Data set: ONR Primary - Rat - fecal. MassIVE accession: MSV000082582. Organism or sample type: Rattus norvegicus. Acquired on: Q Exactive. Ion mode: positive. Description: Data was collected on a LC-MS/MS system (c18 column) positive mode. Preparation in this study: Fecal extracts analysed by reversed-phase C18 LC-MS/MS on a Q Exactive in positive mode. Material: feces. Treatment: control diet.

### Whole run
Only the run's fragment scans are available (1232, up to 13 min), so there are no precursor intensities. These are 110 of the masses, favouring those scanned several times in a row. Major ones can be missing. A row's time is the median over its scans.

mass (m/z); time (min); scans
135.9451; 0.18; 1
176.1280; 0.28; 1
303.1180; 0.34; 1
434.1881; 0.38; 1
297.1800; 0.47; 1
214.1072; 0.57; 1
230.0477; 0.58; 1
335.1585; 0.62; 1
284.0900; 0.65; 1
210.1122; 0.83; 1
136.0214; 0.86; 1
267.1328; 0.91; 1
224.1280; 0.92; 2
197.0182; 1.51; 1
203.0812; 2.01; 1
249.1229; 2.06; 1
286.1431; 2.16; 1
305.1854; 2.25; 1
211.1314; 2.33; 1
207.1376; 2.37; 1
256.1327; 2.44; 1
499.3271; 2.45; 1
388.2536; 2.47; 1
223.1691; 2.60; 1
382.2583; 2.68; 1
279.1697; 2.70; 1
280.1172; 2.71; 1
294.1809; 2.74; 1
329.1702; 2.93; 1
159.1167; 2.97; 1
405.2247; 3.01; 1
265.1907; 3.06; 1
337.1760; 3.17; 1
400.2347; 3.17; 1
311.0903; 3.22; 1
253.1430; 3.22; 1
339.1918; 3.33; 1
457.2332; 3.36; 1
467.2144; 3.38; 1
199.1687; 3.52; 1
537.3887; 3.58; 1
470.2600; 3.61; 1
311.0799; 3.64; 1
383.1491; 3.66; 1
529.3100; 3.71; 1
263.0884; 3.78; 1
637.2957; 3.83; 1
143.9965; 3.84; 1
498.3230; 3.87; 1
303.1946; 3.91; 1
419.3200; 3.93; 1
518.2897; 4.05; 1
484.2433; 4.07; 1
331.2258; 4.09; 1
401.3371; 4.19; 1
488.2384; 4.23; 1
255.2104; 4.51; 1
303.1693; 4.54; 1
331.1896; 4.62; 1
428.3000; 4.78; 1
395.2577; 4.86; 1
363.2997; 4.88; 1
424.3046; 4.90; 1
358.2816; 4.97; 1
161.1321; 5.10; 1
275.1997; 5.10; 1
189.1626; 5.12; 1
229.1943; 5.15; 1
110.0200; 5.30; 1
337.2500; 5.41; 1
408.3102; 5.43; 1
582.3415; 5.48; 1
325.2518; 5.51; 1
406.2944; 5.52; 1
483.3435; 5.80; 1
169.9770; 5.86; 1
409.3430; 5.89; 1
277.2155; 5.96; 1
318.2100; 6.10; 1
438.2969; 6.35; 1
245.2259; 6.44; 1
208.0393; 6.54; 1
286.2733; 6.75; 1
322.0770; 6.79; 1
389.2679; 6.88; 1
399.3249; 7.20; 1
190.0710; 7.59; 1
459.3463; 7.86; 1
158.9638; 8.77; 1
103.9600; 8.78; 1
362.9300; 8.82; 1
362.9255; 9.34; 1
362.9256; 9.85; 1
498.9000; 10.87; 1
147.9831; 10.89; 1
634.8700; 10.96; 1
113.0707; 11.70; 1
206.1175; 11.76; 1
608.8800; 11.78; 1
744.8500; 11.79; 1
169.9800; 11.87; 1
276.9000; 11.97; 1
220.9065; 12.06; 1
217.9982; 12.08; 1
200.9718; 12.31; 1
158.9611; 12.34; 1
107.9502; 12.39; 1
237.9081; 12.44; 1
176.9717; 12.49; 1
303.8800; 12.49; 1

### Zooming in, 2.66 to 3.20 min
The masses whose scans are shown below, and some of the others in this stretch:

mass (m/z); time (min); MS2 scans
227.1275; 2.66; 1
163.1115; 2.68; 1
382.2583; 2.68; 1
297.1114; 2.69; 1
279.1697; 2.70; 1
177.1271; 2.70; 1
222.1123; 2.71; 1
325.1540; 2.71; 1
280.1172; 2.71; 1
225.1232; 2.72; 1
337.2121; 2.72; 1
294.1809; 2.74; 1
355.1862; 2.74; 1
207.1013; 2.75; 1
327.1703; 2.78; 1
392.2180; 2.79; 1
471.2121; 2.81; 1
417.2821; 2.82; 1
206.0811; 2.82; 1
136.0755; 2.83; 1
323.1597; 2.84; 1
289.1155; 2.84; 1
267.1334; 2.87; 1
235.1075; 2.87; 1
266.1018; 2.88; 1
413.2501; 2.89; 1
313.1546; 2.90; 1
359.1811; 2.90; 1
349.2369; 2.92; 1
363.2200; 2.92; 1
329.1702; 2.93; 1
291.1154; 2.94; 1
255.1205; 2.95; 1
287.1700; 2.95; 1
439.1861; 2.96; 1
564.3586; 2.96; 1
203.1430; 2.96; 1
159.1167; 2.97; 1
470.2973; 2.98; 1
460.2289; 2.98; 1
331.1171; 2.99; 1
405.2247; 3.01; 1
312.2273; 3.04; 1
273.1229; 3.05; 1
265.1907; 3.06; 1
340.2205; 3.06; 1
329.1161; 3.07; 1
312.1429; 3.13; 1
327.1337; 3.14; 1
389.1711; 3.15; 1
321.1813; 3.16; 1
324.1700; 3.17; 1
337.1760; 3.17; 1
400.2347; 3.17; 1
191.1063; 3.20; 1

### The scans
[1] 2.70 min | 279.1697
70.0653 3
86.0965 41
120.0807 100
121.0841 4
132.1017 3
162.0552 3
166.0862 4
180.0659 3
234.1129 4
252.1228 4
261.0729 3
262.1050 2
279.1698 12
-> C15H22N2O3, seen as [M+H]+. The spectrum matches H-Phe-Leu-OH, CC(C)CC(NC(=O)C(N)Cc1ccccc1)C(=O)O (MSI level 2). Could also be H-Leu-Phe-OH (CC(C)CC(N)C(=O)NC(Cc1ccccc1)C(=O)O). Belongs to Carboxylic acids and derivatives.
Assigned peaks: 279.1698 = C15H23N2O3+ (precursor) | 132.1017 = C6H14NO2+ loss of C9H9NO | 120.0807 = C8H10N+ loss of C7H13NO3 | 86.0965 = C5H12N+ loss of C10H11NO3 | 70.0653 = C4H8N+

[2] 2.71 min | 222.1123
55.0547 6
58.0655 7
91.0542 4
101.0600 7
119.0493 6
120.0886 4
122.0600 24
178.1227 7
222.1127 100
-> Composition C12H16NO3+; not identified further. Confidence 0.98.
Assigned peaks: 222.1127 = C12H16NO3+ (precursor) | 178.1227 = C11H16NO+ loss of CO2 | 122.0600 = C7H8NO+ loss of C5H8O2 | 119.0493 = C8H7O+ loss of C4H9NO2 | 101.0600 = C5H9O2+ loss of C7H7NO | 91.0542 = C7H7+ loss of C5H9NO3 | 58.0655 = C3H8N+ loss of C9H8O3 | 55.0547 = C4H7+ loss of C8H9NO3

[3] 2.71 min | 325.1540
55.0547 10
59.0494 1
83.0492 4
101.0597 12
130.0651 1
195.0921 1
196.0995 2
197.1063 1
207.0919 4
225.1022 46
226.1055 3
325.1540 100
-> Ion C19H21N2O3+; neutral C19H20N2O3, RDBE 11; structure open.
Assigned peaks: 325.1540 = C19H21N2O3+ (precursor) | 225.1022 = C14H13N2O+ loss of C5H8O2 | 207.0919 = C14H11N2+ loss of C5H10O3 | 101.0597 = C5H9O2+ | 83.0492 = C5H7O+ | 55.0547 = C4H7+

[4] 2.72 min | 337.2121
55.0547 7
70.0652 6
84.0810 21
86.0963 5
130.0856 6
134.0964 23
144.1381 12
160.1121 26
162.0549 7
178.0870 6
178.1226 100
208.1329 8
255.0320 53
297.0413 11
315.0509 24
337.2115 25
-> Likely formula C18H28N2O4 ([M+H]+, ion C18H29N2O4+). Confidence 0.75.
Assigned peaks: 337.2115 = C18H29N2O4+ (precursor) | 208.1329 = C12H18NO2+ loss of C6H11NO2 | 178.1226 = C11H16NO+ loss of C7H13NO3 | 178.0870 = C10H12NO2+ loss of C8H17NO2 | 162.0549 = C9H8NO2+ loss of C9H21NO2 | 160.1121 = C11H14N+ loss of C7H15NO4 | 144.1381 = C8H18NO+ loss of C10H11NO3 | 134.0964 = C9H12N+ | 130.0856 = C6H12NO2+ | 86.0963 = C5H12N+ | 84.0810 = C5H10N+ | 70.0652 = C4H8N+ | 55.0547 = C4H7+

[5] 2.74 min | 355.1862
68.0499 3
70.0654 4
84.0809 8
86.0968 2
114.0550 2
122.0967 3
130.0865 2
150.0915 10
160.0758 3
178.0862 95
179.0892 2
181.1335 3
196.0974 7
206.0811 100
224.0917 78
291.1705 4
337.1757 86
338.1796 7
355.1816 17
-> Ion formula probably C17H27N2O6+. Confidence 0.54.
Assigned peaks: 337.1757 = C17H25N2O5+ loss of H2O | 224.0917 = C11H14NO4+ loss of C6H13NO2 | 206.0811 = C11H12NO3+ loss of C6H15NO3 | 196.0974 = C10H14NO3+ loss of C7H13NO3 | 178.0862 = C10H12NO2+ loss of C7H15NO4 | 150.0915 = C9H12NO+ | 84.0809 = C5H10N+

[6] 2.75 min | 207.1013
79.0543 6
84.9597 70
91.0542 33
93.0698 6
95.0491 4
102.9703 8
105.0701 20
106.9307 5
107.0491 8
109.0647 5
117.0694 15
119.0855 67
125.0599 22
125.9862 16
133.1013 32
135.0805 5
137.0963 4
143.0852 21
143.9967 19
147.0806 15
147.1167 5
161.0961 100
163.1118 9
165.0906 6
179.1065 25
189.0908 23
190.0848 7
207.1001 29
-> Composition C12H15O3+; not identified further. Confidence 1.00.
Assigned peaks: 207.1001 = C12H15O3+ (precursor) | 189.0908 = C12H13O2+ loss of H2O | 179.1065 = C11H15O2+ loss of CO | 165.0906 = C10H13O2+ loss of C2H2O | 163.1118 = C11H15O+ loss of CO2 | 161.0961 = C11H13O+ loss of CH2O2 | 147.0806 = C10H11O+ loss of C2H4O2 | 143.0852 = C11H11+ loss of CH2O2 + H2O | 137.0963 = C9H13O+ loss of C3H2O2 | 135.0805 = C9H11O+ loss of C3H4O2 | 133.1013 = C10H13+ loss of C2H2O3 | 125.0599 = C7H9O2+ loss of C5H6O | 119.0855 = C9H11+ loss of C3H4O3 | 117.0694 = C9H9+ loss of C3H6O3 | 109.0647 = C7H9O+ loss of C5H6O2 | 107.0491 = C7H7O+ loss of C5H8O2 | 105.0701 = C8H9+ loss of C4H6O3 | 95.0491 = C6H7O+ loss of C6H8O2 | 93.0698 = C7H9+ loss of C5H6O3 | 91.0542 = C7H7+ loss of C5H8O3 | 79.0543 = C6H7+ loss of C6H8O3
Candidates for C12H14O3 [M+H]+, with the chance of each: 0.08 4-methyl-2-oxatricyclo[6.3.1.04,12]dodec-7-ene-3,9-dione, CC12CCC=C3C(=O)CCC(OC1=O)C32 | 0.08 3a,4,5,6,9,10-hexahydro-1H-benzo[d][1]benzofuran-2,8-dione, O=C1C=C2CCCC3OC(=O)CC23CC1 | 0.06 CC12CCC(=O)C1C1(C=CC(=O)O1)CC2 | 0.78 not listed

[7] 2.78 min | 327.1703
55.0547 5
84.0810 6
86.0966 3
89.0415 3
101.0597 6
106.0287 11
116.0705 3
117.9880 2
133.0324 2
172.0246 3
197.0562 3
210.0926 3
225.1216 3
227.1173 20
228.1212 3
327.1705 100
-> Ranked ion formulas (unconfirmed): C19H23N2O3+, score 0.44. By mass alone: 116.0705 C5H10NO2+, 101.0597 C5H9O2+, 86.0966 C5H12N+, 84.0810 C5H10N+, 55.0547 C4H7+. Possible markers: 86.0966 (leucine or isoleucine immonium), 84.0810 (lysine or pipecolate immonium).

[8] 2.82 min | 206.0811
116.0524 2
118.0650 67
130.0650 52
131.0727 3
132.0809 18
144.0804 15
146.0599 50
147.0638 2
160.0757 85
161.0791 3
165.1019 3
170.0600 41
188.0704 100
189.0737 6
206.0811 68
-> [M+H]+, C11H11NO3, C(=O)(O)C(O)Cc1c[nH]c2ccccc12, Indolelactic acid [level 2] Regioisomers cannot be ruled out by MS2.
Assigned peaks: 206.0811 = C11H12NO3+ (precursor) | 188.0704 = C11H10NO2+ loss of H2O | 170.0600 = C11H8NO+ loss of 2 H2O | 160.0757 = C10H10NO+ loss of CH2O2 | 146.0599 = C9H8NO+ loss of C2H4O2 | 144.0804 = C10H10N+ loss of CH2O3 | 132.0809 = C9H10N+ (piece *Cc1c[nH]c2ccccc12) | 130.0650 = C9H8N+ indolylmethyl (quinolinium) | 118.0650 = C8H8N+ (piece *c1c[nH]c2ccccc12)

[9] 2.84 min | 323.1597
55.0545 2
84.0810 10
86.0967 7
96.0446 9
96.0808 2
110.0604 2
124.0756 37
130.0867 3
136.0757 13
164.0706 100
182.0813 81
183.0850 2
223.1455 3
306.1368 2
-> Ion formula probably C16H23N2O5+. Confidence 0.51.
Assigned peaks: 182.0813 = C9H12NO3+ loss of C7H11NO2 | 164.0706 = C9H10NO2+ loss of C7H13NO3 | 136.0757 = C8H10NO+ loss of C8H13NO4 | 124.0756 = C7H10NO+ loss of C9H13NO4 | 96.0446 = C5H6NO+ | 86.0967 = C5H12N+ | 84.0810 = C5H10N+

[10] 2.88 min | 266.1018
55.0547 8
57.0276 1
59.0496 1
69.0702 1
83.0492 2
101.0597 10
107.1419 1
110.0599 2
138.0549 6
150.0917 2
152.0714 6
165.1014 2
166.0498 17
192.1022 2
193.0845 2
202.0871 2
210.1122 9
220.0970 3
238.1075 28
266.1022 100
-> Composition C13H16NO5+; not identified further. Confidence 0.92.
Assigned peaks: 266.1022 = C13H16NO5+ (precursor) | 238.1075 = C12H16NO4+ loss of CO | 220.0970 = C12H14NO3+ loss of CH2O2 | 210.1122 = C11H16NO3+ loss of C2O2 | 202.0871 = C12H12NO2+ loss of CH2O2 + H2O | 192.1022 = C11H14NO2+ loss of C2H2O3 | 166.0498 = C8H8NO3+ loss of C5H8O2 | 152.0714 = C8H10NO2+ loss of C5H6O3 | 150.0917 = C9H12NO+ loss of C4H4O4 | 138.0549 = C7H8NO2+ loss of C6H8O3 | 110.0599 = C6H8NO+ loss of C7H8O4 | 101.0597 = C5H9O2+ loss of C8H7NO3 | 83.0492 = C5H7O+ loss of C8H9NO4 | 69.0702 = C5H9+ loss of C8H7NO5 | 59.0496 = C3H7O+ | 55.0547 = C4H7+

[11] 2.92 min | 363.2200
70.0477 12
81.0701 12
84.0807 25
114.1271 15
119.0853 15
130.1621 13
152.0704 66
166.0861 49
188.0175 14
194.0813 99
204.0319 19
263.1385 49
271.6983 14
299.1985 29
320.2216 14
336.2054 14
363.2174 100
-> By mass alone: 152.0704 C8H10NO2+, 119.0853 C9H11+, 114.1271 C7H16N+, 84.0807 C5H10N+, 81.0701 C6H9+. Possible markers: 84.0807 (lysine or pipecolate immonium).

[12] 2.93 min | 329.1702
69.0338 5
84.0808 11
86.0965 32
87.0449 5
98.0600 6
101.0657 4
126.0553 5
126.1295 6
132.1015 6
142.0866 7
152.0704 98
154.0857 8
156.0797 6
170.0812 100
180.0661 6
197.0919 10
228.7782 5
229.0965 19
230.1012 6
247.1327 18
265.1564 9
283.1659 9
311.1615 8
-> Likely formula C15H24N2O6 ([M+H]+, ion C15H25N2O6+). Confidence 0.85. Class: Carboxylic acids and derivatives.
Assigned peaks: 311.1615 = C15H23N2O5+ loss of H2O | 283.1659 = C14H23N2O4+ loss of CH2O2 | 229.0965 = C13H13N2O2+ | 197.0919 = C9H13N2O3+ loss of C6H12O3 | 180.0661 = C9H10NO3+ loss of C6H15NO3 | 170.0812 = C8H12NO3+ loss of C7H13NO3 | 154.0857 = C8H12NO2+ loss of C7H13NO4 | 152.0704 = C8H10NO2+ loss of C7H15NO4 | 142.0866 = C7H12NO2+ loss of C8H13NO4 | 132.1015 = C6H14NO2+ loss of C9H11NO4 | 126.0553 = C6H8NO2+ | 98.0600 = C5H8NO+ | 87.0449 = C4H7O2+ | 86.0965 = C5H12N+ | 84.0808 = C5H10N+ | 69.0338 = C4H5O+

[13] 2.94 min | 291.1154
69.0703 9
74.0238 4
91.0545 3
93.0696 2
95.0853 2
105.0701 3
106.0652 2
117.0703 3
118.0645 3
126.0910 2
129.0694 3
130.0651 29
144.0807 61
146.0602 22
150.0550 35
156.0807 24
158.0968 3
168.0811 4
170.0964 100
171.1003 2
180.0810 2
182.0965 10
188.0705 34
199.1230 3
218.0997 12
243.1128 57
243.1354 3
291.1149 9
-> Likely formula C15H18N2O2S ([M+H]+, ion C15H19N2O2S+). Confidence 0.92.
Assigned peaks: 291.1149 = C15H19N2O2S+ (precursor) | 243.1128 = C14H15N2O2+ loss of CH4S | 218.0997 = C13H16NS+ loss of C2H3NO2 | 188.0705 = C11H10NO2+ loss of C4H9NS | 182.0965 = C13H12N+ loss of C2H7NO2S | 170.0964 = C12H12N+ loss of C3H7NO2S | 156.0807 = C11H10N+ loss of C4H9NO2S | 150.0550 = C8H8NO2+ loss of C7H11NS | 146.0602 = C9H8NO+ loss of C6H11NOS | 144.0807 = C10H10N+ loss of C5H9NO2S | 130.0651 = C9H8N+ loss of C6H11NO2S | 69.0703 = C5H9+
Candidates for C15H18N2O2S [M+H]+, with the chance of each: 0.19 CSCCC1NC(C(=O)O)Cc2c1[nH]c1ccccc21 (in silico) | 0.81 not listed

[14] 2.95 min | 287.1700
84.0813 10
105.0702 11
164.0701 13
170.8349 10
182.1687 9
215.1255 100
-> Ranked ion formulas (unconfirmed): C12H23N4O4+, score 0.08. By mass alone: 84.0813 C5H10N+.

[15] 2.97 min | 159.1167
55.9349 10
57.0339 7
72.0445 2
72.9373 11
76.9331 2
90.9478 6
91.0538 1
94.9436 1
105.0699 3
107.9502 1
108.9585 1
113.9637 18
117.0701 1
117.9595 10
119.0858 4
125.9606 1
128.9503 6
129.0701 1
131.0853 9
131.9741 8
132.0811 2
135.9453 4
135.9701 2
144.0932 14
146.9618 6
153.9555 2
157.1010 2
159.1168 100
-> Composition C12H15+; not identified further. A better scan would help confirm this.

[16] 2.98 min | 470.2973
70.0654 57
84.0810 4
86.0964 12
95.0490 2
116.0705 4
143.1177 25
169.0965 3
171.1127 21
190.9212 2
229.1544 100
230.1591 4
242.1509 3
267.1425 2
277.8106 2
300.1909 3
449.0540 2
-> Likely formula C22H39N5O6 ([M+H]+, ion C22H40N5O6+). Confidence 0.98. Class: Polypeptides.
Assigned peaks: 229.1544 = C11H21N2O3+ | 171.1127 = C8H15N2O2+ | 143.1177 = C7H15N2O+ | 86.0964 = C5H12N+ | 70.0654 = C4H8N+

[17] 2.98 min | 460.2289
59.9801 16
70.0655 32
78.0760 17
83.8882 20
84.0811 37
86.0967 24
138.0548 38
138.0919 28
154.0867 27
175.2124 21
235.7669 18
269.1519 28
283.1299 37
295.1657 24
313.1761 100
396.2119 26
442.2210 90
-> Ranked ion formulas (unconfirmed): C18H39NO10P+, score 0.50; C23H35NNaO7+, score 0.46. By mass alone: 154.0867 C8H12NO2+, 138.0919 C8H12NO+, 138.0548 C7H8NO2+, 86.0967 C5H12N+, 84.0811 C5H10N+, 70.0655 C4H8N+. Possible markers: 86.0967 (leucine or isoleucine immonium), 84.0811 (lysine or pipecolate immonium), 70.0655 (proline immonium).

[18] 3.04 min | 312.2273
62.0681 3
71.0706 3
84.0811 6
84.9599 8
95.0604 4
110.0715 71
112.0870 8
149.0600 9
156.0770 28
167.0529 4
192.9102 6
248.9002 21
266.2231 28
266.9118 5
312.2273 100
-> Likely formula C16H29N3O3 ([M+H]+, ion C16H30N3O3+). Confidence 0.82. Class: Carboxylic acids and derivatives.
Assigned peaks: 312.2273 = C16H30N3O3+ (precursor) | 266.2231 = C15H28N3O+ loss of CH2O2 | 156.0770 = C6H10N3O2+ loss of C10H20O | 149.0600 = C9H9O2+ | 112.0870 = C5H10N3+ | 110.0715 = C5H8N3+ | 95.0604 = C5H7N2+ | 84.0811 = C5H10N+
Candidates for C16H29N3O3 [M+H]+, with the chance of each: 0.05 O=C(O)C(Cc1cnc[nH]1)NCCCCCCCCCCO (in silico) | 0.04 CCCCCCCCCC(O)NC(Cc1cnc[nH]1)C(=O)O (in silico) | 0.03 CC(CCCCCCCCO)NC(Cc1cnc[nH]1)C(=O)O (in silico) | 0.88 not listed

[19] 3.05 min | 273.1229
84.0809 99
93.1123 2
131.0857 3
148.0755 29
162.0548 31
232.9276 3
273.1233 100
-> Composition C15H17N2O3+; not identified further. Confidence 0.97.
Assigned peaks: 273.1233 = C15H17N2O3+ (precursor) | 162.0548 = C9H8NO2+ loss of C6H9NO | 148.0755 = C9H10NO+ loss of C6H7NO2 | 84.0809 = C5H10N+ loss of C10H7NO3
Candidates for C15H16N2O3 [M+H]+, with the chance of each: 0.10 N-(2-oxochromen-6-yl)piperidine-2-carboxamide, O=C(Nc1ccc2oc(=O)ccc2c1)C1CCCCN1 | 0.90 not listed

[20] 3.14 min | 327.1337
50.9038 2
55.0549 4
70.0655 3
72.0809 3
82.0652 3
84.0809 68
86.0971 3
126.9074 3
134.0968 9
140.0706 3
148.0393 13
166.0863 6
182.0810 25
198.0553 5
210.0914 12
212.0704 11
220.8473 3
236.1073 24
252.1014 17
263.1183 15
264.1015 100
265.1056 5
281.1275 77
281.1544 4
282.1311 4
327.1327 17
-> Likely formula C18H18N2O4 ([M+H]+, ion C18H19N2O4+). Confidence 0.82.
Assigned peaks: 327.1327 = C18H19N2O4+ (precursor) | 281.1275 = C17H17N2O2+ loss of CH2O2 | 264.1015 = C17H14NO2+ loss of CH5NO2 | 263.1183 = C17H15N2O+ loss of CH2O2 + H2O | 252.1014 = C16H14NO2+ loss of C2H5NO2 | 236.1073 = C16H14NO+ loss of C2H5NO3 | 212.0704 = C13H10NO2+ loss of C5H9NO2 | 210.0914 = C14H12NO+ loss of C4H7NO3 | 198.0553 = C12H8NO2+ loss of C6H11NO2 | 182.0810 = C9H12NO3+ loss of C9H7NO | 166.0863 = C9H12NO2+ loss of C9H7NO2 | 148.0393 = C8H6NO2+ loss of C10H13NO2 | 134.0968 = C9H12N+ loss of C9H7NO4 | 84.0809 = C5H10N+
Candidates for C18H18N2O4 [M+H]+, with the chance of each: 0.18 NC(CCCCN1C(=O)c2cccc3cccc(c23)C1=O)C(=O)O (in silico) | 0.82 not listed

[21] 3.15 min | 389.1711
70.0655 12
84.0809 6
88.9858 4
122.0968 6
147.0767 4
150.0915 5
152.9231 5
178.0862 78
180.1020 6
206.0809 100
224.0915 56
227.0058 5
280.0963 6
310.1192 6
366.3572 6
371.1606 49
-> Composition C20H25N2O6+; not identified further. Confidence 0.91.
Assigned peaks: 371.1606 = C20H23N2O5+ loss of H2O | 280.0963 = C17H14NO3+ | 224.0915 = C11H14NO4+ loss of C9H11NO2 | 206.0809 = C11H12NO3+ loss of C9H13NO3 | 180.1020 = C10H14NO2+ | 178.0862 = C10H12NO2+ | 150.0915 = C9H12NO+ | 147.0767 = C5H11N2O3+ | 122.0968 = C8H12N+ | 84.0809 = C5H10N+ | 70.0655 = C4H8N+

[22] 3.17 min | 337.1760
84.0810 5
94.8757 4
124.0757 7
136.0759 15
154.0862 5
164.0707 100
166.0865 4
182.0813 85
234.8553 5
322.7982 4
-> Likely formula C17H24N2O5 ([M+H]+, ion C17H25N2O5+). A better scan would help confirm this. Confidence 0.73.
Assigned peaks: 182.0813 = C9H12NO3+ loss of C8H13NO2 | 164.0707 = C9H10NO2+ loss of C8H15NO3 | 154.0862 = C8H12NO2+ loss of C9H13NO3 | 136.0759 = C8H10NO+ | 124.0757 = C7H10NO+ | 84.0810 = C5H10N+

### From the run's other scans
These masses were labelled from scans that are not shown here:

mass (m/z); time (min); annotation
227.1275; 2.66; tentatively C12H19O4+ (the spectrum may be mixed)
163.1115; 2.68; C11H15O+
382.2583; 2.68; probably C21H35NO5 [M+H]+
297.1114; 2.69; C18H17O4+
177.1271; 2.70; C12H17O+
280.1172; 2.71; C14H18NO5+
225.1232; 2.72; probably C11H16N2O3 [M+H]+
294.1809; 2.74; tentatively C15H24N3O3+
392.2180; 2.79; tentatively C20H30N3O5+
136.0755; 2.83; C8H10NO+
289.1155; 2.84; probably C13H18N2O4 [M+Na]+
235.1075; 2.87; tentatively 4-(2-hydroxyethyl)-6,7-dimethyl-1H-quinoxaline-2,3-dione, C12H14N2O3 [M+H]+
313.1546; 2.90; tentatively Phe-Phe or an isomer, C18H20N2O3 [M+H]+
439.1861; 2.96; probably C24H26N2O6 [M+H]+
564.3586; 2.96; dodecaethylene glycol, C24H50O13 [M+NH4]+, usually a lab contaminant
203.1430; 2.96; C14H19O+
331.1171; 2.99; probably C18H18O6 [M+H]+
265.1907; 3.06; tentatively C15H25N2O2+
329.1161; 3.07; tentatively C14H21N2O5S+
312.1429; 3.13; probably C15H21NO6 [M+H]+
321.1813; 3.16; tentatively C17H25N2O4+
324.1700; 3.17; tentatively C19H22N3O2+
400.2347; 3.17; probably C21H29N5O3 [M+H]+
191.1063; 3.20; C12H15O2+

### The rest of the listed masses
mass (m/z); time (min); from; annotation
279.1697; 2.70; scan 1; putatively H-Phe-Leu-OH or an isomer, C15H22N2O3 [M+H]+
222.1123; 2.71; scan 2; C12H16NO3+
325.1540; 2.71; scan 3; C19H21N2O3+
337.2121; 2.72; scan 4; probably C18H28N2O4 [M+H]+
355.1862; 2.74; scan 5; tentatively C17H27N2O6+
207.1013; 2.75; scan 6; C12H15O3+
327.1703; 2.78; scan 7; unknown
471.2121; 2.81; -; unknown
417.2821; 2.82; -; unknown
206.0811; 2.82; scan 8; putatively Indolelactic acid, C11H11NO3 [M+H]+
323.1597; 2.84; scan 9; tentatively C16H23N2O5+
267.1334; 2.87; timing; probably [M+H]+ of the molecule that gives 289.1155 (C13H18N2O4)
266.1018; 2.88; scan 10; C13H16NO5+
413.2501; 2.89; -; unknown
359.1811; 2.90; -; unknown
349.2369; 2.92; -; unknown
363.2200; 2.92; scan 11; unknown
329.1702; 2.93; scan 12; probably C15H24N2O6 [M+H]+
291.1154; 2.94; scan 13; probably C15H18N2O2S [M+H]+
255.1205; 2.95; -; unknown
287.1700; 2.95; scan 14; unknown
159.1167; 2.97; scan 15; probably C12H15+
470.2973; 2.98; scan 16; probably C22H39N5O6 [M+H]+
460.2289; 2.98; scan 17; unknown
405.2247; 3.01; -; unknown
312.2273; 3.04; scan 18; probably C16H29N3O3 [M+H]+
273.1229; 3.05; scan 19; C15H17N2O3+
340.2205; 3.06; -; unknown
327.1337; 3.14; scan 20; probably C18H18N2O4 [M+H]+
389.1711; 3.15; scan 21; C20H25N2O6+
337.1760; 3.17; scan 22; probably C17H24N2O5 [M+H]+

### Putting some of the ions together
- At 2.84 min, 2 masses probably come from one molecule, C13H18N2O4: 289.1155 [M+Na]+ and 267.1334 [M+H]+.